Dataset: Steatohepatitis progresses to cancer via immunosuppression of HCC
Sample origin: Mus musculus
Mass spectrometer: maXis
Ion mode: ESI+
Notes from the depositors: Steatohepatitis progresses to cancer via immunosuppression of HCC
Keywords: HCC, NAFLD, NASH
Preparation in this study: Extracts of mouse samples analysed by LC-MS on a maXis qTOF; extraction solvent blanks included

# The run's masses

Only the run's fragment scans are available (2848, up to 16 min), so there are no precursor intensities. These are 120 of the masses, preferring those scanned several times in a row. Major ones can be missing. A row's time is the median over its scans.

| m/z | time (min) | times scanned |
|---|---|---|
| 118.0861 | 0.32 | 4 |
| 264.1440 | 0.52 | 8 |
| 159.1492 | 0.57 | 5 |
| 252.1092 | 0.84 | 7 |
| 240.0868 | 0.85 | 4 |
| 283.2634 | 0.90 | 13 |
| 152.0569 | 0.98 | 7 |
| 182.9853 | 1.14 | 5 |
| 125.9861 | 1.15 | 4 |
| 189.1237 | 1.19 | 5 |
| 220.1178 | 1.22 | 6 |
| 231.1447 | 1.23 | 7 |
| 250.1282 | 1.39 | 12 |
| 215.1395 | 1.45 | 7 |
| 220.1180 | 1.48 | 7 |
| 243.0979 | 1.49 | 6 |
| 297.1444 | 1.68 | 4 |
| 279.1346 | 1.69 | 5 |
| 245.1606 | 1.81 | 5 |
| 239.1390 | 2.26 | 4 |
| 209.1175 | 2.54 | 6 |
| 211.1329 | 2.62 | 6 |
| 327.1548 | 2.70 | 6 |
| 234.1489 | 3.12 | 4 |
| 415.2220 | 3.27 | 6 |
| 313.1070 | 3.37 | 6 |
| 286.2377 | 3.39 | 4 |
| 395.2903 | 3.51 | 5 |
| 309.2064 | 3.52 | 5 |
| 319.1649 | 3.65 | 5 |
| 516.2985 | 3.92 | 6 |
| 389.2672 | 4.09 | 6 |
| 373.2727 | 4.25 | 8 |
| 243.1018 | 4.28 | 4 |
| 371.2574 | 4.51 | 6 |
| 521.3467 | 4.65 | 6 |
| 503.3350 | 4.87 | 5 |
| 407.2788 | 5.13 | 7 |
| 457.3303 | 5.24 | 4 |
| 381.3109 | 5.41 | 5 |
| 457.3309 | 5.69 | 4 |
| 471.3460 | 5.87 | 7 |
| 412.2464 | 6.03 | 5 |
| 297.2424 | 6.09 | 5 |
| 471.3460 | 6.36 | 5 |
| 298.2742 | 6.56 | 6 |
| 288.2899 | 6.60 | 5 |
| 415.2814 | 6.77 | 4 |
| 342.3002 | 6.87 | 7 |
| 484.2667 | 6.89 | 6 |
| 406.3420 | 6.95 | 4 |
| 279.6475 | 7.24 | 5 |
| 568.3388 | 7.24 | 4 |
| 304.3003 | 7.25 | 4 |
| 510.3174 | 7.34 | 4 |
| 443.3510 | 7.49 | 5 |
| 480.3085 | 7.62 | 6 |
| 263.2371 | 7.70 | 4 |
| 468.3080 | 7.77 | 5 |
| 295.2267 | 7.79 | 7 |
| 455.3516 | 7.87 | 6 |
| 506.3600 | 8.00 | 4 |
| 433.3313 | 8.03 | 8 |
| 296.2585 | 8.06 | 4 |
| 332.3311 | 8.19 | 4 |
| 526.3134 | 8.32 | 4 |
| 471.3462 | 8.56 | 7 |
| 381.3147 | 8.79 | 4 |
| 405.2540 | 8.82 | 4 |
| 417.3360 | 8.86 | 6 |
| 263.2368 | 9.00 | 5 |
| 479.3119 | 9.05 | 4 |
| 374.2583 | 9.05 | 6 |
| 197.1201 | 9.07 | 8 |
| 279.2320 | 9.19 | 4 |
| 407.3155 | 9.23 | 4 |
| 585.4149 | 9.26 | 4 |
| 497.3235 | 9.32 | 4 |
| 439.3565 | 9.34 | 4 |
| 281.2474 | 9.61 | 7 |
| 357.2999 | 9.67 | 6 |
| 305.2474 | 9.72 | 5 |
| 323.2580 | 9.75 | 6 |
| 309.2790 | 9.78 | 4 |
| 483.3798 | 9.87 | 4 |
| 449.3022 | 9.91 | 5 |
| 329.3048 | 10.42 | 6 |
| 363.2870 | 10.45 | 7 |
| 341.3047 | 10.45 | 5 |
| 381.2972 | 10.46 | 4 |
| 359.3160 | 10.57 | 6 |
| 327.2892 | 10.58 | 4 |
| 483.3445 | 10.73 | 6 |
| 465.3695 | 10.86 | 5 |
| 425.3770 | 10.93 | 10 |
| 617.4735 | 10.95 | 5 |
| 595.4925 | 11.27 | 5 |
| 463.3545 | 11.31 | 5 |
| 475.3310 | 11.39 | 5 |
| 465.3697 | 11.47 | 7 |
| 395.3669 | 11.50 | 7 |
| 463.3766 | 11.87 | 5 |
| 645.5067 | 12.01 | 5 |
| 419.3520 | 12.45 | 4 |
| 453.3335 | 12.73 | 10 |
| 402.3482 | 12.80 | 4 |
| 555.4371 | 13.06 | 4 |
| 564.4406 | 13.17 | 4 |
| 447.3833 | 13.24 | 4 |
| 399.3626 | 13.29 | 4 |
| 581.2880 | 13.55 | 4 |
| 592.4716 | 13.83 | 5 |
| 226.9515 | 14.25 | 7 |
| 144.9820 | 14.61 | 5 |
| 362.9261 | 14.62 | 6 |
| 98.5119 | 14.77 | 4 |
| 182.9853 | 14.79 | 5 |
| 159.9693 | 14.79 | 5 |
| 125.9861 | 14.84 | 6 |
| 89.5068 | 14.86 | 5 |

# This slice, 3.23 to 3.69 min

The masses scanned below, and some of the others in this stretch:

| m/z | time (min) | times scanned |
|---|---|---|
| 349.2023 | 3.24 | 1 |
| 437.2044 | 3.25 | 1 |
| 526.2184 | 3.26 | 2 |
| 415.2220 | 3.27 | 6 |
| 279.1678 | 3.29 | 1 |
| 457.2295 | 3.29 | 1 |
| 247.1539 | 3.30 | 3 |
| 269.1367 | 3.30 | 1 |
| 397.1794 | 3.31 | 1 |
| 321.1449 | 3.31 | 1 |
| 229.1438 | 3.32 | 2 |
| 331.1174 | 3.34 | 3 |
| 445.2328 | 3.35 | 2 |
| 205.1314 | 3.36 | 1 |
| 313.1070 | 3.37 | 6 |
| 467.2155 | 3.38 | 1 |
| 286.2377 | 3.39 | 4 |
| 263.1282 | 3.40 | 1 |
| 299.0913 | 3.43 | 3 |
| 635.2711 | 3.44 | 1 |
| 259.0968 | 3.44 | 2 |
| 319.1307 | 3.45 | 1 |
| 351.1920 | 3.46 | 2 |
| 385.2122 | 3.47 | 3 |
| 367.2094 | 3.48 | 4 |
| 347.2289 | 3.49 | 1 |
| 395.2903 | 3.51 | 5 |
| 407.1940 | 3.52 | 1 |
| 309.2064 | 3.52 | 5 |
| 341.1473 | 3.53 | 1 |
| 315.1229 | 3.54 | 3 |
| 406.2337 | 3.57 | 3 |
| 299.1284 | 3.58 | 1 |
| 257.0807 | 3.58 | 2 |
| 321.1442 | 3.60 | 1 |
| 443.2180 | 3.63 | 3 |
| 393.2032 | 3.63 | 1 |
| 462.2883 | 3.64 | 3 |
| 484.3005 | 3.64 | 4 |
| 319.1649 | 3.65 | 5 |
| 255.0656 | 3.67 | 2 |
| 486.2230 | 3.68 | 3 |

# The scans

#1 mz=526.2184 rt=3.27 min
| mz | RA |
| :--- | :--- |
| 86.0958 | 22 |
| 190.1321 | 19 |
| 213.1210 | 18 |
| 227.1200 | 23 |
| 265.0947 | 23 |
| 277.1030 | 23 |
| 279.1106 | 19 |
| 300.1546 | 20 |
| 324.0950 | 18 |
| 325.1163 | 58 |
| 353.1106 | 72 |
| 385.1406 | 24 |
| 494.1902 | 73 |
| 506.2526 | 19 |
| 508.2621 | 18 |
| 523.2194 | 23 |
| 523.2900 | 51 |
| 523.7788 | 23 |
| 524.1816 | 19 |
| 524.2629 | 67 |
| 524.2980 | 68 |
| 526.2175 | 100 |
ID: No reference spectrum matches. No confident formula. Losses from the precursor: CH4O to 494.1902. Small ions: 86.0958 C5H12N+.

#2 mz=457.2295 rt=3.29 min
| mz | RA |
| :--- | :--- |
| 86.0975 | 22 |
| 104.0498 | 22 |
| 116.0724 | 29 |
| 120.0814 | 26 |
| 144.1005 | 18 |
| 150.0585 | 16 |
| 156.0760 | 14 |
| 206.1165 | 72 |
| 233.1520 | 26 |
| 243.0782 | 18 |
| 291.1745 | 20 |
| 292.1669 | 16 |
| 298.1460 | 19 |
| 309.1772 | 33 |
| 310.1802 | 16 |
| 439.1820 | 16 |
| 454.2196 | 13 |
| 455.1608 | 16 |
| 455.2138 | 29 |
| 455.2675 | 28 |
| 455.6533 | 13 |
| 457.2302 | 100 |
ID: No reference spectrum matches. No confident formula. Small ions: 156.0760 C6H10N3O2+, 120.0814 C8H10N+, 104.0498 C7H6N+.

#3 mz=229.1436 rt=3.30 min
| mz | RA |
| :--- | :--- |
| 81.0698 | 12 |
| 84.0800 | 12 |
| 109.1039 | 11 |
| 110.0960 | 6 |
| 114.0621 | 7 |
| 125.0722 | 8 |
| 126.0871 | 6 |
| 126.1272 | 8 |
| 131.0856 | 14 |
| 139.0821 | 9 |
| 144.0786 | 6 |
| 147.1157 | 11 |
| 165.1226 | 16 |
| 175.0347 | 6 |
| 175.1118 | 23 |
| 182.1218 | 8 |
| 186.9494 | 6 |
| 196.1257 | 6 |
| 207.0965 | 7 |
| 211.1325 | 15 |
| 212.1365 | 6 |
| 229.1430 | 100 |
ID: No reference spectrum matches. No confident formula. Losses from the precursor: H2O to 211.1325, 3 H2O to 175.1118. Small ions: 126.1272 C8H16N+, 110.0960 C7H12N+, 81.0698 C6H9+.

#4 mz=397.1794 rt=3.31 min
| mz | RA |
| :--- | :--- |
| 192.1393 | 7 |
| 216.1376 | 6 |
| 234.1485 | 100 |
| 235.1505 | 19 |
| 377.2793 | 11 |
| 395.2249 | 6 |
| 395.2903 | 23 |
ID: Ion formula probably C19H29N2O5S+. A better scan would help confirm this.
Peak assignments: 234.1485 C14H20NO2+ | 216.1376 C14H18NO+

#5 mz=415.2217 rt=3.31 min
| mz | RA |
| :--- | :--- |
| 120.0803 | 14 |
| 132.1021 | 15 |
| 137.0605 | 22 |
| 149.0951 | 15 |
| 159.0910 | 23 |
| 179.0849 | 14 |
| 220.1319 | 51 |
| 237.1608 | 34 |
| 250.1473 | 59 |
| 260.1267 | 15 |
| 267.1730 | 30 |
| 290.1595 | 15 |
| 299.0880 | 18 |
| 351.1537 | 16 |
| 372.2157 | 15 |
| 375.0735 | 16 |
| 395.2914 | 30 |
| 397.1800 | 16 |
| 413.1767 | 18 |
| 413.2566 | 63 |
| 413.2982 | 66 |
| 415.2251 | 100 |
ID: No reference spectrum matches. No confident formula. Losses from the precursor: HNCO to 372.2157. Small ions: 159.0910 C10H11N2+, 132.1021 C6H14NO2+, 120.0803 C8H10N+.

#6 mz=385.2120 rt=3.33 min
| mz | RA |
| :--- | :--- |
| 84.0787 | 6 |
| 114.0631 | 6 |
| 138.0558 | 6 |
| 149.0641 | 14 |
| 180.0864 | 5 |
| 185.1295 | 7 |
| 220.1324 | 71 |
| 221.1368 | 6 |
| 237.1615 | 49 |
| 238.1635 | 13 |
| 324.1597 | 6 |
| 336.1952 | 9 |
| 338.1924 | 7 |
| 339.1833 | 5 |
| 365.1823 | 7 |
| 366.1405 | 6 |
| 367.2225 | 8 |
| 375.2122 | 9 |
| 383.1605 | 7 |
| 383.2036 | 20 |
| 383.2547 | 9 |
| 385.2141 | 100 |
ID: Ion formula probably C22H29N2O4+.

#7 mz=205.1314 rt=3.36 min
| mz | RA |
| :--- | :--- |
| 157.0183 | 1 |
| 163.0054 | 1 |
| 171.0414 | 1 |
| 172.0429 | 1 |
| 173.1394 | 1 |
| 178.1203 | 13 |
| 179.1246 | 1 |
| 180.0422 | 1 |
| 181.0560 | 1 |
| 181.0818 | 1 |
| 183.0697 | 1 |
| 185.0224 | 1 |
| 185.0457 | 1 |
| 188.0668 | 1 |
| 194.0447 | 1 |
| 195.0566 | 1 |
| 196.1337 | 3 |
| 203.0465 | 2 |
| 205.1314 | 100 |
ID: Ion formula C10H18N2NaO+; adduct and structure open. A better scan would help confirm this.
Peak assignments: 205.1314 C10H18N2NaO+ (precursor) | 178.1203 C9H17NNaO+

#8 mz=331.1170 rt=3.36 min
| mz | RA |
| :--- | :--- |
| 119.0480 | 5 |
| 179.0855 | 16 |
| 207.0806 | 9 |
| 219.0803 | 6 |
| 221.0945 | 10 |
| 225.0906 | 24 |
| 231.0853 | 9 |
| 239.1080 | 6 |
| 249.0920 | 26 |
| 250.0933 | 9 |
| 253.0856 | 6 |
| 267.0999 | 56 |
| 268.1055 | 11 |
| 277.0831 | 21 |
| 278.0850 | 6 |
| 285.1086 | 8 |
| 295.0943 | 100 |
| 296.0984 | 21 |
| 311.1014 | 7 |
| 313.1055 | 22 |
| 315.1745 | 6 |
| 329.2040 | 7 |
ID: Ion formula probably C18H19O6+. A better scan would help confirm this.

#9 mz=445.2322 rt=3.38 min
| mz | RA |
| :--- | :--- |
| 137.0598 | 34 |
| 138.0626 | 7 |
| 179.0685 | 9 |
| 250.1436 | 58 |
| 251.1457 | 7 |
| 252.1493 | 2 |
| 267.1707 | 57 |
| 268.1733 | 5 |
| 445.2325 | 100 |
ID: [M+H]+ of C24H32N2O6; best candidate, uncertain: JBIR-94, COc1cc(CCC(=O)NCCCCNC(=O)CCc2ccc(O)c(OC)c2)ccc1O. Class: Phenols.
Peak assignments: 445.2325 C24H33N2O6+ (precursor) | 267.1707 C14H23N2O3+ | 250.1436 C14H20NO3+ | 137.0598 C8H9O2+
Chance of each structure for C24H32N2O6 [M+H]+: JBIR-94, COc1cc(CCC(=O)NCCCCNC(=O)CCc2ccc(O)c(OC)c2)ccc1O, p=0.65 | something else, p=0.35

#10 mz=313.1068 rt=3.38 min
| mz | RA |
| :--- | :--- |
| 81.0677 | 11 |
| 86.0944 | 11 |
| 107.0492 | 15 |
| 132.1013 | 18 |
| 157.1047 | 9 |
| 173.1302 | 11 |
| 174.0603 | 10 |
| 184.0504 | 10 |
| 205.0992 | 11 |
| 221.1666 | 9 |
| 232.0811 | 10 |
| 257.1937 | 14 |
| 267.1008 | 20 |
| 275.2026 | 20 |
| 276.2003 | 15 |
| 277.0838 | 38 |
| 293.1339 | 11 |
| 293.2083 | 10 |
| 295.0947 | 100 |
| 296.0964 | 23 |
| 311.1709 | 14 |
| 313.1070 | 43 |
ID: Ion formula C18H17O5+; adduct and structure open.

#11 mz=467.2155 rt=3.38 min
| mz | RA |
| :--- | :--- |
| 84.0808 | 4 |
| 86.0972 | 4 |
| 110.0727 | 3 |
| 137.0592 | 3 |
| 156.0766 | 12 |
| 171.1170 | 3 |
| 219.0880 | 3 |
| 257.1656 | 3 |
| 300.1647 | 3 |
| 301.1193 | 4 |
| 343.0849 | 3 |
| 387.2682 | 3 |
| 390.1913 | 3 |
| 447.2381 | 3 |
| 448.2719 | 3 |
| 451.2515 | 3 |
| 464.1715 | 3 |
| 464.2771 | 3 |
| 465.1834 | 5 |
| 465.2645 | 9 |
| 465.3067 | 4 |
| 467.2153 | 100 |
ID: Elutes with scan 9, and together they fit one molecule, C24H32N2O6, as [M+H]+ there and [M+Na]+ here. So this ion is probably C24H32N2NaO6+.

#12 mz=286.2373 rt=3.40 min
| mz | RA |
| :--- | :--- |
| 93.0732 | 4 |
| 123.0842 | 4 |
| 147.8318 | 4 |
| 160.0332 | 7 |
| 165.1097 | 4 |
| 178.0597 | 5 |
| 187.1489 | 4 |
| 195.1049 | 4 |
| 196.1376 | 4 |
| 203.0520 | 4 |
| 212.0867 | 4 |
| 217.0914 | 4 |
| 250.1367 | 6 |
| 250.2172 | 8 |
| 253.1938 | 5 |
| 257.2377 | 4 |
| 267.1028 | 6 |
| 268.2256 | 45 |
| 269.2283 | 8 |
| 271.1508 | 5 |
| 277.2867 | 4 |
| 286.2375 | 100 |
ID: Ion formula C16H32NO3+; adduct and structure open.

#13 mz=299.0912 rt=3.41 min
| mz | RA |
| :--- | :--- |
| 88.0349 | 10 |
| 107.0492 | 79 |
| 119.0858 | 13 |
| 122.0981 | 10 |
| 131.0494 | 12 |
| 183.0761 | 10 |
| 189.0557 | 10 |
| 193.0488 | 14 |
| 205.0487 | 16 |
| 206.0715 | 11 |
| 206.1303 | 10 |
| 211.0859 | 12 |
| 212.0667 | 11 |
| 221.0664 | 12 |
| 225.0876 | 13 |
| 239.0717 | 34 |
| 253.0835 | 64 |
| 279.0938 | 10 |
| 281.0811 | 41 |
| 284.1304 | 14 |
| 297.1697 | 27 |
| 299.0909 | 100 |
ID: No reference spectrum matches. No confident formula. Losses from the precursor: H2O to 281.0811. Small ions: 119.0858 C9H11+, 107.0492 C7H7O+.

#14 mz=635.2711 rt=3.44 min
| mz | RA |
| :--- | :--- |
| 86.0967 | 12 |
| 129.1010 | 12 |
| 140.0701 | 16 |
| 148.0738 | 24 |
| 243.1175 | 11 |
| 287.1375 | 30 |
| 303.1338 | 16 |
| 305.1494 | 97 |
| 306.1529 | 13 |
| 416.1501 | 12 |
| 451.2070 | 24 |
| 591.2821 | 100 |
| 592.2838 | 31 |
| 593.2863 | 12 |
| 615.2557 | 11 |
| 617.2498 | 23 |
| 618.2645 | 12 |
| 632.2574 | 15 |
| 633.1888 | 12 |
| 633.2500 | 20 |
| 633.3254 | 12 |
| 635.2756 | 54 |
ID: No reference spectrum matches. No confident formula. Losses from the precursor: CO2 to 591.2821. Small ions: 86.0967 C5H12N+.

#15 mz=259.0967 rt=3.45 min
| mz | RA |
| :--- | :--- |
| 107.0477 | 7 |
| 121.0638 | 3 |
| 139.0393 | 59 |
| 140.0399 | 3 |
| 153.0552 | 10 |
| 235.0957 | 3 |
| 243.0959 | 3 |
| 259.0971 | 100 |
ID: Ion formula probably C15H15O4+. A better scan would help confirm this.
Peak assignments: 259.0971 C15H15O4+ (precursor) | 153.0552 C8H9O3+ | 139.0393 C7H7O3+ | 121.0638 C8H9O+

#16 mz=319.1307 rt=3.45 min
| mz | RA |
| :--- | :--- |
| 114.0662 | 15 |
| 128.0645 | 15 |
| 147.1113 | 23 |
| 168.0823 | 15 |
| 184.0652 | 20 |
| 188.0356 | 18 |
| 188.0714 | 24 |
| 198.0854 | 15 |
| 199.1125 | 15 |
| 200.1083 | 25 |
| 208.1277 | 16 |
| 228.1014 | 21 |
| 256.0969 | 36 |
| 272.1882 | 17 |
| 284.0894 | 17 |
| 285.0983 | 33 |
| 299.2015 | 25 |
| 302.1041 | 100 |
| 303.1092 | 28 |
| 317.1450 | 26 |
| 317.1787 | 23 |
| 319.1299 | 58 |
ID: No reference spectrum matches. No confident formula. Losses from the precursor: NH3 to 302.1041. Small ions: 114.0662 C4H8N3O+.

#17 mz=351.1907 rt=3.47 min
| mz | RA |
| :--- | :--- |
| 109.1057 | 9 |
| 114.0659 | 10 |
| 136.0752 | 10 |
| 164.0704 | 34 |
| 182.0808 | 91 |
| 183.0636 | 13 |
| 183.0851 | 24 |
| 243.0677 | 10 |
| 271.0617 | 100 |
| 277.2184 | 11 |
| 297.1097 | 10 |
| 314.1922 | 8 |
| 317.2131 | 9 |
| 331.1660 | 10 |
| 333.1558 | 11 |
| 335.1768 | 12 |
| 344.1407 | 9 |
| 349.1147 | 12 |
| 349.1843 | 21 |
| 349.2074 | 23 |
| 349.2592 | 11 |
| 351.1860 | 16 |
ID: Ion formula probably C18H27N2O5+. A better scan would help confirm this.

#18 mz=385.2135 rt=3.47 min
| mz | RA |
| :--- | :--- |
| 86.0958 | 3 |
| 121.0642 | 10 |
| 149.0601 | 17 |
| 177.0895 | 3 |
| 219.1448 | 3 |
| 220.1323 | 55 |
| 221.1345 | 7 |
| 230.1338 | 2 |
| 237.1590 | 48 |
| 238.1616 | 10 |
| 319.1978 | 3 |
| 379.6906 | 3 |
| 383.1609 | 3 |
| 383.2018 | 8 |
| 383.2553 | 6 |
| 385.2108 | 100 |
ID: Ion formula C22H29N2O4+; adduct and structure open.
Peak assignments: 385.2108 C22H29N2O4+ (precursor) | 237.1590 C13H21N2O2+ | 220.1323 C13H18NO2+ | 149.0601 C9H9O2+ | 121.0642 C8H9O+ | 86.0958 C5H12N+

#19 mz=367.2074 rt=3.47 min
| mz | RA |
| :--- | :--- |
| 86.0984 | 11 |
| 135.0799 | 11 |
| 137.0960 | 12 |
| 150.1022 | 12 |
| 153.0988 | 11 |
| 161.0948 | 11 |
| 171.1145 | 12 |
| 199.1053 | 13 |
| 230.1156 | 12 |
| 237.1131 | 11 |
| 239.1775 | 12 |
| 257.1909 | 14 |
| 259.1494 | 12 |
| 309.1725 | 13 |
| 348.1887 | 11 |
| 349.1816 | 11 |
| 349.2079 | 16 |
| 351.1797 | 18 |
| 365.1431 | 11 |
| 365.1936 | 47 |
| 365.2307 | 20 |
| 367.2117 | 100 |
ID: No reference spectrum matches. No confident formula. Small ions: 150.1022 C8H12N3+, 137.0960 C9H13O+.

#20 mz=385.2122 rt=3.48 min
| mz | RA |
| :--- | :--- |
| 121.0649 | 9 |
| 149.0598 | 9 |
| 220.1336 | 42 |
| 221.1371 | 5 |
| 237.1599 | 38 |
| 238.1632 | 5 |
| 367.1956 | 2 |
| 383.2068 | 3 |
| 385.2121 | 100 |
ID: Ion formula C22H29N2O4+; adduct and structure open.
Peak assignments: 385.2121 C22H29N2O4+ (precursor) | 237.1599 C13H21N2O2+ | 220.1336 C13H18NO2+ | 149.0598 C9H9O2+ | 121.0649 C8H9O+

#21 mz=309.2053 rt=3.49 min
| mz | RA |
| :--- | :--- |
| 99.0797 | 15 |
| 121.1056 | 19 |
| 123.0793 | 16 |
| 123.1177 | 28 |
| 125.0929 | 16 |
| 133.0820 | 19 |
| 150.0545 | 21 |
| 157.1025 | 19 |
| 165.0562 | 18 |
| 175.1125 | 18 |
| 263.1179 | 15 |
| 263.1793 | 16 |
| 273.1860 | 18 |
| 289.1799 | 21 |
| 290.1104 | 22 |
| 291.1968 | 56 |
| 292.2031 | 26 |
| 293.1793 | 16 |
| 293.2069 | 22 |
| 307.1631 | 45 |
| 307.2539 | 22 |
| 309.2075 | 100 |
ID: Ion formula probably C18H29O4+.

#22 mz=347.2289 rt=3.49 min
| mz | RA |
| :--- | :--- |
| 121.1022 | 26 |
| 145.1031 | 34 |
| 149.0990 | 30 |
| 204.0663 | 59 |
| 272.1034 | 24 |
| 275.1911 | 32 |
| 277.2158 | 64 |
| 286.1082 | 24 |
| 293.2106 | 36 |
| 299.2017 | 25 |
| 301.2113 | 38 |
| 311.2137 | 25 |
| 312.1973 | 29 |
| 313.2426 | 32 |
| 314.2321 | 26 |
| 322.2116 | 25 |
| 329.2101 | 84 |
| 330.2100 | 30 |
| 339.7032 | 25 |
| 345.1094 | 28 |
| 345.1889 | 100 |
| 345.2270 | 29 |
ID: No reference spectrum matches. No confident formula.

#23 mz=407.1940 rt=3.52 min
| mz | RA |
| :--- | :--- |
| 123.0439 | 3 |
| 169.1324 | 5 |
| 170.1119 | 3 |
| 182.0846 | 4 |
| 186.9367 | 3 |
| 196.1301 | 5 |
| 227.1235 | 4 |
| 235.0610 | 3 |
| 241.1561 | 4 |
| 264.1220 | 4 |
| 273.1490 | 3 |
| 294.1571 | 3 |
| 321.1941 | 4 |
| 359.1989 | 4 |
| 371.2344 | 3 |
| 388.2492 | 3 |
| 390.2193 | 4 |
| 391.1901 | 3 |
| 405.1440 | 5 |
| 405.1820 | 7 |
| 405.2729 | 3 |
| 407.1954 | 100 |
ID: Ion formula probably C22H28N2NaO4+. Another ion of the same compound would help confirm this.

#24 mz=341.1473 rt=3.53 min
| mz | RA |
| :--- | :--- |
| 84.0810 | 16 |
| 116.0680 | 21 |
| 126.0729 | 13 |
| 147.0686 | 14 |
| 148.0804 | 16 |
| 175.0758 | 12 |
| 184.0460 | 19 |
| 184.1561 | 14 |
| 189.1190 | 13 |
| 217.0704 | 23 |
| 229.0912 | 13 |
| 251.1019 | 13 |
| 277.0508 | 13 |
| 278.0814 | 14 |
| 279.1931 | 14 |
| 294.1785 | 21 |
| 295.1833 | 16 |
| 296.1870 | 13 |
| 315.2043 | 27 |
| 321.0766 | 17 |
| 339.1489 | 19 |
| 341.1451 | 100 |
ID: Ion formula probably C17H22N2NaO4+. Another ion of the same compound would help confirm this.

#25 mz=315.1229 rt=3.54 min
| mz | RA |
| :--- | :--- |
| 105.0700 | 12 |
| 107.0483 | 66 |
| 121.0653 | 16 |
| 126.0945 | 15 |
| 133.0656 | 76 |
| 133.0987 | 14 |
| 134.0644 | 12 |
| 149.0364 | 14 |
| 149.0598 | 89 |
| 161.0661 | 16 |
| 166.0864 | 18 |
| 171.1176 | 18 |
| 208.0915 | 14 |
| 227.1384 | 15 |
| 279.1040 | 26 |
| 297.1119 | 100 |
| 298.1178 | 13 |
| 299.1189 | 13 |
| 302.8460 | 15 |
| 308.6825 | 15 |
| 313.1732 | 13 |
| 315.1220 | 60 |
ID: Likely formula C18H18O5 ([M+H]+, ion C18H19O5+). Class: Furanoid lignans.
Peak assignments: 315.1220 C18H19O5+ (precursor) | 297.1119 C18H17O4+ | 171.1176 C13H15+ | 149.0598 C9H9O2+ | 133.0656 C9H9O+ | 121.0653 C8H9O+ | 107.0483 C7H7O+ | 105.0700 C8H9+
Chance of each structure for C18H18O5 [M+H]+: 2'-Hydroxyenterolactone, O=C1OCC(Cc2cccc(O)c2O)C1Cc1cccc(O)c1, p=0.20 | 5-Hydroxyenterolactone, O=C1OCC(Cc2cccc(O)c2)C1Cc1cc(O)cc(O)c1, p=0.09 | 6-Hydroxyenterolactone, O=C1OCC(Cc2cccc(O)c2)C1Cc1cc(O)ccc1O, p=0.06 | 7-Hydroxyenterolactone, O=C1OCC(Cc2cccc(O)c2)C1C(O)c1cccc(O)c1, p=0.06 | 6'-Hydroxyenterolactone, O=C1OCC(Cc2cc(O)ccc2O)C1Cc1cccc(O)c1, p=0.05 | something else, p=0.54

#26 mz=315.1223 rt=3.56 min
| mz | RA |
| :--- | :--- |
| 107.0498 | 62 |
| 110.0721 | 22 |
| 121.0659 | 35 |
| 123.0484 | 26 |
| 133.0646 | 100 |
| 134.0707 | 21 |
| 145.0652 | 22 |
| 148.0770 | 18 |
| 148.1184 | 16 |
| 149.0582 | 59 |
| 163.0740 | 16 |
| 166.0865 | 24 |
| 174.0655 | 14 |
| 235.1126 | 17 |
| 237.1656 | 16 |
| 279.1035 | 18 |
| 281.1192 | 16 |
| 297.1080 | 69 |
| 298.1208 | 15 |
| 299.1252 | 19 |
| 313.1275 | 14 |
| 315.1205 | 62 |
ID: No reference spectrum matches. No confident formula. Small ions: 166.0865 C9H12NO2+, 107.0498 C7H7O+.

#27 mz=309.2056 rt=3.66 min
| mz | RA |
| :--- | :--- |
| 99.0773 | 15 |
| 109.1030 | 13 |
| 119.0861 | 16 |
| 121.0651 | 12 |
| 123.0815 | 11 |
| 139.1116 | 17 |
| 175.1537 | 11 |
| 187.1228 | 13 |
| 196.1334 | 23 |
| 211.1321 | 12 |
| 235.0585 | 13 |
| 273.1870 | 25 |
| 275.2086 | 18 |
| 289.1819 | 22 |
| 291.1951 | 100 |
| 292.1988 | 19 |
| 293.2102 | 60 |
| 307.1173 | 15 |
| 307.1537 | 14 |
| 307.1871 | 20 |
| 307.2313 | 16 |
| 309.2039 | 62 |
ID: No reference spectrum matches. Ranked ion formulas (unconfirmed): C18H29O4+ 0.87. The first would be C18H28O4 as [M+H]+. Under C18H29O4+: peaks explained: 291.1951 C18H27O3+, 211.1321 C12H19O3+, 139.1116 C9H15O+, 121.0651 C8H9O+, 119.0861 C9H11+. Losses from the precursor: H2O to 291.1951.

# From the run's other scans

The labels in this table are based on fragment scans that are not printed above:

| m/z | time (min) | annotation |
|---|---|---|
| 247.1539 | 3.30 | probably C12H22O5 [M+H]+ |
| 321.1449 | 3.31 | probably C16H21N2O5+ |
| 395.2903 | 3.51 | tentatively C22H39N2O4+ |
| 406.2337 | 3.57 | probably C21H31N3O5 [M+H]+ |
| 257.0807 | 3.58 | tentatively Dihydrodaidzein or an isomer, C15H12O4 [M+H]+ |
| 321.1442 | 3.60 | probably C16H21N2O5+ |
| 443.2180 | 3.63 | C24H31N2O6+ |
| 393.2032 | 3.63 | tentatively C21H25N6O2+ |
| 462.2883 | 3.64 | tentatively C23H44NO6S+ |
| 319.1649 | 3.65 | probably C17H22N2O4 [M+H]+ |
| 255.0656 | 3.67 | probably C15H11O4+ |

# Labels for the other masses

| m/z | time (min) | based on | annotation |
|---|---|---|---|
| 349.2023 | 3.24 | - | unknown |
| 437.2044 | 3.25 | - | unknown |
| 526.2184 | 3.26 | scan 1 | unknown |
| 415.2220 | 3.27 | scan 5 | unknown |
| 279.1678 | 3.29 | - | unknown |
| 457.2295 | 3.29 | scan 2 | unknown |
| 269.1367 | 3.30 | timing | probably [M+Na]+ of the molecule that gives 247.1539 (C12H22O5) |
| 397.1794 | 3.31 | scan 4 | tentatively C19H29N2O5S+ |
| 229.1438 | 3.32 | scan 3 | unknown |
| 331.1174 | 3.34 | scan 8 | tentatively C18H19O6+ |
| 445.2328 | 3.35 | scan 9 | tentatively JBIR-94, C24H32N2O6 [M+H]+ |
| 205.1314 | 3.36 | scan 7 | probably C10H18N2NaO+ |
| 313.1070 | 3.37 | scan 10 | probably C18H17O5+ |
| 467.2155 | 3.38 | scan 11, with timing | probably [M+Na]+ of the molecule that gives 445.2328 (tentatively JBIR-94) |
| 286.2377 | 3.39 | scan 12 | probably C16H32NO3+ |
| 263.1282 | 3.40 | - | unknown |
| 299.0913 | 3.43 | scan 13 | unknown |
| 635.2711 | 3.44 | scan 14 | unknown |
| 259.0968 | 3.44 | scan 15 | tentatively C15H15O4+ |
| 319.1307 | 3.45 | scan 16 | unknown |
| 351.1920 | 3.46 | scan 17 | tentatively C18H27N2O5+ |
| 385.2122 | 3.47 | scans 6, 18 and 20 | tentatively C22H29N2O4+ |
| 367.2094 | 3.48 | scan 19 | unknown |
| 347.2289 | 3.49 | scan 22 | unknown |
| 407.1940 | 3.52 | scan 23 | tentatively C22H28N2NaO4+ |
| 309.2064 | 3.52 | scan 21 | tentatively C18H29O4+ |
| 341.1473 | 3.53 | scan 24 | tentatively C17H22N2NaO4+ |
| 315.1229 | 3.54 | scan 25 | probably C18H18O5 [M+H]+ |
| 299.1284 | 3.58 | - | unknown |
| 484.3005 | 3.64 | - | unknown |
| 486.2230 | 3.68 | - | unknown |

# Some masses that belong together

- At 3.30 min, 2 masses probably come from one molecule, C12H22O5: 247.1539 [M+H]+ and 269.1367 [M+Na]+.
- At 3.35 min, 2 masses probably come from one molecule, tentatively JBIR-94 (C24H32N2O6): 445.2328 [M+H]+ and 467.2155 [M+Na]+.